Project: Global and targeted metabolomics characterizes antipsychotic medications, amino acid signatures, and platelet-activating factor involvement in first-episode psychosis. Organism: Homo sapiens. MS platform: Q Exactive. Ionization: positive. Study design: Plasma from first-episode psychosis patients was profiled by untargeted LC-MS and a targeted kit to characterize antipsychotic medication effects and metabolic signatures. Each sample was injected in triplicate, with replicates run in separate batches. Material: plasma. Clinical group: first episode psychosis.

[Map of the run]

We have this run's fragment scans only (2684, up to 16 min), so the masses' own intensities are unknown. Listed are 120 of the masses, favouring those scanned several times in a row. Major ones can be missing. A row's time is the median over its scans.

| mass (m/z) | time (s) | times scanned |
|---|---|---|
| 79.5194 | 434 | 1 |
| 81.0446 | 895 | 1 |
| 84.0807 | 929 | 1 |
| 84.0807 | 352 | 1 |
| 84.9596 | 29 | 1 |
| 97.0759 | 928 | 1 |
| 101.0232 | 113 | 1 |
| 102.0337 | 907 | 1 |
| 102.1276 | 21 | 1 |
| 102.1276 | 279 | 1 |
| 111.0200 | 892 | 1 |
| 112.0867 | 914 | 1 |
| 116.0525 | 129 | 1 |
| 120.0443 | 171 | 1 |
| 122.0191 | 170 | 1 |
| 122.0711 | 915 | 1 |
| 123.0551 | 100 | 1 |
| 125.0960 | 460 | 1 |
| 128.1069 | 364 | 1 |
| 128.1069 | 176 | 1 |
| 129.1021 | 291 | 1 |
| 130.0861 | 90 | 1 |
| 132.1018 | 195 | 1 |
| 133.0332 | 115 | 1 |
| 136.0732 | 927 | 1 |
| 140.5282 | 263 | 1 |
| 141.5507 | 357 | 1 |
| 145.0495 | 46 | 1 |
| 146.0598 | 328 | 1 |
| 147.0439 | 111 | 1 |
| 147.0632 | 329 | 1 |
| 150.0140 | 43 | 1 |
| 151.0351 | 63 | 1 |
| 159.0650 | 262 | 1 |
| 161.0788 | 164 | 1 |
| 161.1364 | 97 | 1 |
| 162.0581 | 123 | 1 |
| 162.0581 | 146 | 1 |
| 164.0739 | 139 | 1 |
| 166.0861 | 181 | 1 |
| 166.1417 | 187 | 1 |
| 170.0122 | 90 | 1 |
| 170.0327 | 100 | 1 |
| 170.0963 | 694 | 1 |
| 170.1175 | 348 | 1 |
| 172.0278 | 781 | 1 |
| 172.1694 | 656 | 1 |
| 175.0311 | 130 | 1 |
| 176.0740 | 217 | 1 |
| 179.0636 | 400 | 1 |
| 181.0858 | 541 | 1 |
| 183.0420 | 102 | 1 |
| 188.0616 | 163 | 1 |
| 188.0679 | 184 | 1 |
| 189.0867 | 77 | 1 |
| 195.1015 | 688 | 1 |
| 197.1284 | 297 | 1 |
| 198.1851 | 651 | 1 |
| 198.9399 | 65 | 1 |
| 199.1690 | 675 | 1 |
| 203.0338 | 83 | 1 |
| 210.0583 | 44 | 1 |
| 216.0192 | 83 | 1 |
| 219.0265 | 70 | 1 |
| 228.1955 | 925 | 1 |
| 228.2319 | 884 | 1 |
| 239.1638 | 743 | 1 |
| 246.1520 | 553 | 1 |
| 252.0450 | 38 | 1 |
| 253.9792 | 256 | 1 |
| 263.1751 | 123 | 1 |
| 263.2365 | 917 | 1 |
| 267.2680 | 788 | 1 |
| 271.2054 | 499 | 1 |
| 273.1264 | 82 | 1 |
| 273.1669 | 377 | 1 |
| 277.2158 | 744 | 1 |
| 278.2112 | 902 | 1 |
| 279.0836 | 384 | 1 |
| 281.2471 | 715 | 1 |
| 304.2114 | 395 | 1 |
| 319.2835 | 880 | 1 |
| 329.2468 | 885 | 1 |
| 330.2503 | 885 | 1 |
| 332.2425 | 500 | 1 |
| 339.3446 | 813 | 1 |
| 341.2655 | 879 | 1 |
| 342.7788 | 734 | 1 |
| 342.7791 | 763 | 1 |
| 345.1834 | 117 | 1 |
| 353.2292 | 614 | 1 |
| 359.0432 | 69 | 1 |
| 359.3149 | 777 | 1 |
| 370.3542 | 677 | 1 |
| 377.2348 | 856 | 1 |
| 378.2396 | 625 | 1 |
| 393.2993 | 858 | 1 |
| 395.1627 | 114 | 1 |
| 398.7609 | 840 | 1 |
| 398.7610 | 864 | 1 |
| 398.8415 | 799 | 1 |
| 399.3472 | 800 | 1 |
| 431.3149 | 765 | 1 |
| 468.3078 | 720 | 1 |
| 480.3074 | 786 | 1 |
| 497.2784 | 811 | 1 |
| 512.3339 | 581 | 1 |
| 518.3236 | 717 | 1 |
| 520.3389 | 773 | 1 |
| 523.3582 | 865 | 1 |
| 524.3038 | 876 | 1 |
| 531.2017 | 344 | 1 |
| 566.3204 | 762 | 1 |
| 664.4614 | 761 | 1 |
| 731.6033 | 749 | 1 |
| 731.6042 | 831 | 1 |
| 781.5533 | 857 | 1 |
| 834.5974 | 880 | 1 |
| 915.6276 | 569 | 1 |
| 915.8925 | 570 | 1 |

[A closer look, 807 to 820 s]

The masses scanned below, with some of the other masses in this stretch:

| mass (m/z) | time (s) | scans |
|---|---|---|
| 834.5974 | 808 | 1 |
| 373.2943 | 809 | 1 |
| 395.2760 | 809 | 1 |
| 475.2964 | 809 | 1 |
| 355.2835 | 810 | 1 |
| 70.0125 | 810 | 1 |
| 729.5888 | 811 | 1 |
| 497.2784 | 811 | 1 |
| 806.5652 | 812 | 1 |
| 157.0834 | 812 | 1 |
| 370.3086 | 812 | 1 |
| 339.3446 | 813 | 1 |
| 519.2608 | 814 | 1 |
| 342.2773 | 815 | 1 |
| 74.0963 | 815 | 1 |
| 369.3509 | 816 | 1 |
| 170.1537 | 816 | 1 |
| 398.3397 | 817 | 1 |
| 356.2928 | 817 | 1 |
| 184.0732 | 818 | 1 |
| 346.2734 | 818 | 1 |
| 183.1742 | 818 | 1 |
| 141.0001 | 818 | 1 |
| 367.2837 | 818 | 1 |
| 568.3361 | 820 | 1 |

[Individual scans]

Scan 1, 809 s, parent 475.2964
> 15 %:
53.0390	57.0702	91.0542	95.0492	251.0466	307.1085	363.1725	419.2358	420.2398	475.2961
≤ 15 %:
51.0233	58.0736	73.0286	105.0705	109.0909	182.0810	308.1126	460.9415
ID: [M+H]+ of C28H43O4P; best candidate, uncertain: bis(2,4-ditert-butylphenyl) hydrogen phosphate, CC(C)(C)c1ccc(OP(=O)(O)Oc2ccc(C(C)(C)C)cc2C(C)(C)C)c(C(C)(C)C)c1. Estimated probability 0.61. Likely class: Organic phosphoric acids and derivatives.
Possible structures for C28H43O4P [M+H]+ (probability):
- 0.61 bis(2,4-ditert-butylphenyl) hydrogen phosphate, CC(C)(C)c1ccc(OP(=O)(O)Oc2ccc(C(C)(C)C)cc2C(C)(C)C)c(C(C)(C)C)c1
- 0.05 CC(C)(C)CC(C)(C)c1ccc(OP(=O)(O)Oc2ccc(C(C)(C)CC(C)(C)C)cc2)cc1
- 0.34 not listed
Peak formulas, by exact mass:
- 51.0233 = C4H3+
- 53.0390 = C4H5+
- 57.0702 = C4H9+
- 91.0542 = C7H7+
- 95.0492 = C6H7O+
- 105.0705 = C8H9+
- 251.0466 = C12H12O4P+
- 307.1085 = C16H20O4P+ loss of C12H24
- 363.1725 = C20H28O4P+ loss of C8H16
- 419.2358 = C24H36O4P+ loss of C4H8
- 475.2961 = precursor

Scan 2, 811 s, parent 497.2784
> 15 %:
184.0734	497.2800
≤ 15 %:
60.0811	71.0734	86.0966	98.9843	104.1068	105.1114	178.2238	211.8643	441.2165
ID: Elutes with scan 1, and the two masses fit one molecule, C28H43O4P, as [M+H]+ there and [M+Na]+ here. Going by this scan only: Losses from the precursor: C4H8 to 441.2165. By mass alone: 104.1068 C5H14NO+, 86.0966 C5H12N+, 60.0811 C3H10N+. Commonly read as 104.1068 (choline), though other structures fit.

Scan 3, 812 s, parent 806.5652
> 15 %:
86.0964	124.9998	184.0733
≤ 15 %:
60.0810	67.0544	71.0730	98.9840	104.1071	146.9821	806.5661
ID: Probably PC 38:6, C46H80NO8P, as [M+H]+. Estimated probability 0.81.
Peak formulas, by exact mass:
- 60.0810 = C3H10N+
- 67.0544 = C5H7+
- 86.0964 = C5H12N+
- 98.9840 = H4O4P+
- 124.9998 = C2H6O4P+
- 184.0733 = C5H15NO4P+
- 806.5661 = precursor

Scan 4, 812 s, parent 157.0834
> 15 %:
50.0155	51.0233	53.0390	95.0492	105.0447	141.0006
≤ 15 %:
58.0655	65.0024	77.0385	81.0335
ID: Tentative formulas, best first: C6H14NaO3+, score 0.12.

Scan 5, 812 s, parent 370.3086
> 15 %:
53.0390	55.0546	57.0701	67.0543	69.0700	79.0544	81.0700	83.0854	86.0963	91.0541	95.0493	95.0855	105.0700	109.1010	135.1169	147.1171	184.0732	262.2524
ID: By mass alone: 147.1171 C11H15+, 135.1169 C10H15+, 109.1010 C8H13+, 105.0700 C8H9+, 95.0855 C7H11+, 95.0493 C6H7O+, 91.0541 C7H7+, 86.0963 C5H12N+, 83.0854 C6H11+, 81.0700 C6H9+, 79.0544 C6H7+, 69.0700 C5H9+, 67.0543 C5H7+, 57.0701 C4H9+, 55.0546 C4H7+, 53.0390 C4H5+. Commonly read as 91.0541 (benzyl or tropylium), though other structures fit.

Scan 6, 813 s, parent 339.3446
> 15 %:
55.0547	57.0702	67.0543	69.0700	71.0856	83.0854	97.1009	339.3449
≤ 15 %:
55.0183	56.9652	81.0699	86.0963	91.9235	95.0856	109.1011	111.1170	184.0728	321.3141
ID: Ion formula C22H44NO+; adduct and structure open. Estimated probability 0.98. Likely class: Fatty Acyls. What was isolated is the M+1 isotope of that ion.

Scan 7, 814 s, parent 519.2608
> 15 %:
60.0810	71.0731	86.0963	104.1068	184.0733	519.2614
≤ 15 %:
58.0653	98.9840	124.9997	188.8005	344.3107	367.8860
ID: Comes out with scan 1, and together they fit one molecule, C28H43O4P, as [M+H]+ there and [M+2Na-H]+ here. Going by this scan only: By mass alone: 104.1068 C5H14NO+, 86.0963 C5H12N+, 60.0810 C3H10N+, 58.0653 C3H8N+. Commonly read as 104.1068 (choline), though other structures fit.

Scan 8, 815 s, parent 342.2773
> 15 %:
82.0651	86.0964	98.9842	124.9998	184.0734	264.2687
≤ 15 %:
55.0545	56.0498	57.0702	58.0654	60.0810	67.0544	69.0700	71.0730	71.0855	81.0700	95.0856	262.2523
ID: By mass alone: 95.0856 C7H11+, 86.0964 C5H12N+, 82.0651 C5H8N+, 81.0700 C6H9+, 71.0855 C5H11+, 67.0544 C5H7+, 60.0810 C3H10N+, 58.0654 C3H8N+, 57.0702 C4H9+, 56.0498 C3H6N+, 55.0545 C4H7+.

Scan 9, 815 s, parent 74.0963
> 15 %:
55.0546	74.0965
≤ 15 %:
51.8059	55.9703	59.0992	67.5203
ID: Ion formula C4H12N+; adduct and structure open.

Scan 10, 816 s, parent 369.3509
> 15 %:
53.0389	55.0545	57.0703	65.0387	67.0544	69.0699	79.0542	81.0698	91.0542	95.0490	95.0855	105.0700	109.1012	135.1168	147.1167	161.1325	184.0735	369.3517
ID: By mass alone: 161.1325 C12H17+, 147.1167 C11H15+, 135.1168 C10H15+, 109.1012 C8H13+, 105.0700 C8H9+, 95.0855 C7H11+, 95.0490 C6H7O+, 91.0542 C7H7+, 81.0698 C6H9+, 79.0542 C6H7+, 69.0699 C5H9+, 67.0544 C5H7+, 65.0387 C5H5+, 57.0703 C4H9+, 55.0545 C4H7+, 53.0389 C4H5+. Commonly read as 91.0542 (benzyl or tropylium), though other structures fit.

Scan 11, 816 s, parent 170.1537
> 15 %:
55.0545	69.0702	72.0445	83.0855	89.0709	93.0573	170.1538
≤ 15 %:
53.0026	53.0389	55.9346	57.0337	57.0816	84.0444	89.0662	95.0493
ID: Likely formula C10H19NO ([M+H]+, ion C10H20NO+). Estimated probability 0.76.
Peak formulas, by exact mass:
- 53.0026 = C3HO+
- 53.0389 = C4H5+ loss of C6H15NO
- 55.0545 = C4H7+ loss of C6H13NO
- 57.0337 = C3H5O+ loss of C7H15N
- 69.0702 = C5H9+ loss of C5H11NO
- 72.0445 = C3H6NO+ loss of C7H14
- 83.0855 = C6H11+ loss of C4H9NO
- 84.0444 = C4H6NO+ loss of C6H14
- 170.1538 = precursor

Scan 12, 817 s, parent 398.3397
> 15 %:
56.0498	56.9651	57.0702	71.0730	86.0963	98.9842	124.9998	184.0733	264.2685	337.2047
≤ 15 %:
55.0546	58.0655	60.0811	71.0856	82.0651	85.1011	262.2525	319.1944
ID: By mass alone: 86.0963 C5H12N+, 85.1011 C6H13+, 82.0651 C5H8N+, 71.0856 C5H11+, 60.0811 C3H10N+, 58.0655 C3H8N+, 57.0702 C4H9+, 56.0498 C3H6N+, 55.0546 C4H7+.

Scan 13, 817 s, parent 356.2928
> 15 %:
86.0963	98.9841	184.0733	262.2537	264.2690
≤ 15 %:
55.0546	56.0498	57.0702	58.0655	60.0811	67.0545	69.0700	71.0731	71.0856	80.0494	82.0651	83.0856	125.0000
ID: By mass alone: 86.0963 C5H12N+, 82.0651 C5H8N+, 80.0494 C5H6N+, 71.0856 C5H11+, 69.0700 C5H9+, 67.0545 C5H7+, 60.0811 C3H10N+, 58.0655 C3H8N+, 57.0702 C4H9+, 56.0498 C3H6N+, 55.0546 C4H7+.

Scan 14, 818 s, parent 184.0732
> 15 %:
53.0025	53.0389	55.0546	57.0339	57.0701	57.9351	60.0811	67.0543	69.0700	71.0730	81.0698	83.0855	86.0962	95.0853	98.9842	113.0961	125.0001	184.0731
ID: Ion formula C5H15NO4P+; adduct and structure open. Estimated probability 0.98.
Possible structures (probability):
- 0.10 Phosphocholine, C[N+](C)(C)CCOP(=O)([O-])O as [M]+
- 0.04 trimethyl(1-phosphonooxyethyl)azanium, CC(OP(=O)(O)O)[N+](C)(C)C as [M]+
- 0.86 not listed
Peak formulas, by exact mass:
- 53.0025 = C3HO+
- 53.0389 = C4H5+
- 55.0546 = C4H7+
- 57.0339 = C3H5O+
- 57.0701 = C4H9+ loss of CH6NO4P
- 60.0811 = C3H10N+ loss of C2H5O4P
- 67.0543 = C5H7+
- 69.0700 = C5H9+
- 86.0962 = C5H12N+ loss of H3PO4
- 98.9842 = H4O4P+ loss of C5H11N
- 125.0001 = C2H6O4P+ loss of C3H9N
- 184.0731 = precursor

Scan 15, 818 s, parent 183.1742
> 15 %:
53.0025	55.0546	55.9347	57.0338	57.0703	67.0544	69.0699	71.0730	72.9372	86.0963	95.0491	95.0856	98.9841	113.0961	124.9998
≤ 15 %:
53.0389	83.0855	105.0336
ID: By mass alone: 113.0961 C7H13O+, 95.0856 C7H11+, 83.0855 C6H11+, 69.0699 C5H9+, 67.0544 C5H7+, 57.0703 C4H9+, 57.0338 C3H5O+, 55.0546 C4H7+, 53.0389 C4H5+.

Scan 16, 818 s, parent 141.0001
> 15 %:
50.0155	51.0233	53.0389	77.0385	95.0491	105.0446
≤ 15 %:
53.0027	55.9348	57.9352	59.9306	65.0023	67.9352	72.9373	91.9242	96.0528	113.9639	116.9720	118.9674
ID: Ion formula C6H5O2S+; adduct and structure open. Estimated probability 0.99. Likely class: Benzene and substituted derivatives.
Peak formulas, by exact mass:
- 50.0155 = C4H2+•
- 51.0233 = C4H3+ loss of C2H2O2S
- 53.0027 = C3HO+ loss of C3H4OS
- 53.0389 = C4H5+ loss of C2O2S
- 77.0385 = C6H5+ loss of O2S

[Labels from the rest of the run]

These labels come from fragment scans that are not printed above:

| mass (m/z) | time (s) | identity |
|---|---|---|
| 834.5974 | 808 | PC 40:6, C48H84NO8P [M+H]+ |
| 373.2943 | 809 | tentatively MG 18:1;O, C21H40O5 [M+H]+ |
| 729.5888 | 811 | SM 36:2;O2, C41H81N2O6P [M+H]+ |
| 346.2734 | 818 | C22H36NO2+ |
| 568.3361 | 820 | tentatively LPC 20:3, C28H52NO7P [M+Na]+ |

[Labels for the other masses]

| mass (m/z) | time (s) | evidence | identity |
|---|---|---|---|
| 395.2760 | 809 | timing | probably [M+Na]+ of the molecule that gives 373.2943 (tentatively MG 18:1;O) |
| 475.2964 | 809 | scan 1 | tentatively bis(2,4-ditert-butylphenyl) hydrogen phosphate, C28H43O4P [M+H]+, usually a lab contaminant |
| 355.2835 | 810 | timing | probably [M+H-H2O]+ of the molecule that gives 373.2943 (tentatively MG 18:1;O) |
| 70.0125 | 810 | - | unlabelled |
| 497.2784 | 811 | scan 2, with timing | probably [M+Na]+ of the molecule that gives 475.2964 (C28H43O4P), usually a lab contaminant |
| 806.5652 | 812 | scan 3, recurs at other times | likely PC 38:6, C46H80NO8P [M+H]+ (perhaps background, or a peak's tail) |
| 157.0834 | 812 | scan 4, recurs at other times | unlabelled (perhaps background, or a peak's tail) |
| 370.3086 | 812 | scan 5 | unlabelled |
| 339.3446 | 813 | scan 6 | perhaps an isotope peak of C22H44NO+ |
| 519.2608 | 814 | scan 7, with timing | probably [M+2Na-H]+ of the molecule that gives 475.2964 (C28H43O4P), usually a lab contaminant |
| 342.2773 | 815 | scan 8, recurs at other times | unlabelled (perhaps background, or a peak's tail) |
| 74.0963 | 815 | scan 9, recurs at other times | probably C4H12N+ (perhaps background, or a peak's tail) |
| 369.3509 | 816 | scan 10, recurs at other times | unlabelled (perhaps background, or a peak's tail) |
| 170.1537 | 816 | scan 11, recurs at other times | probably C10H19NO [M+H]+ (perhaps background, or a peak's tail) |
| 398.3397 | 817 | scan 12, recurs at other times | unlabelled (perhaps background, or a peak's tail) |
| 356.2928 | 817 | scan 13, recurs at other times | unlabelled (perhaps background, or a peak's tail) |
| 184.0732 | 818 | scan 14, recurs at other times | C5H15NO4P+ (perhaps background, or a peak's tail) |
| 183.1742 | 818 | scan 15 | unlabelled |
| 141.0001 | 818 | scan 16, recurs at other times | C6H5O2S+ (perhaps background, or a peak's tail) |
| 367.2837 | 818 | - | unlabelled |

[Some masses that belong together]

- At 809 s, 3 masses probably come from one molecule, tentatively MG 18:1;O (C21H40O5): 373.2943 [M+H]+, 395.2760 [M+Na]+ and 355.2835 [M+H-H2O]+.
- At 809 s, 3 masses probably come from one molecule, tentatively bis(2,4-ditert-butylphenyl) hydrogen phosphate (C28H43O4P), usually a lab contaminant: 475.2964 [M+H]+, 497.2784 [M+Na]+ and 519.2608 [M+2Na-H]+.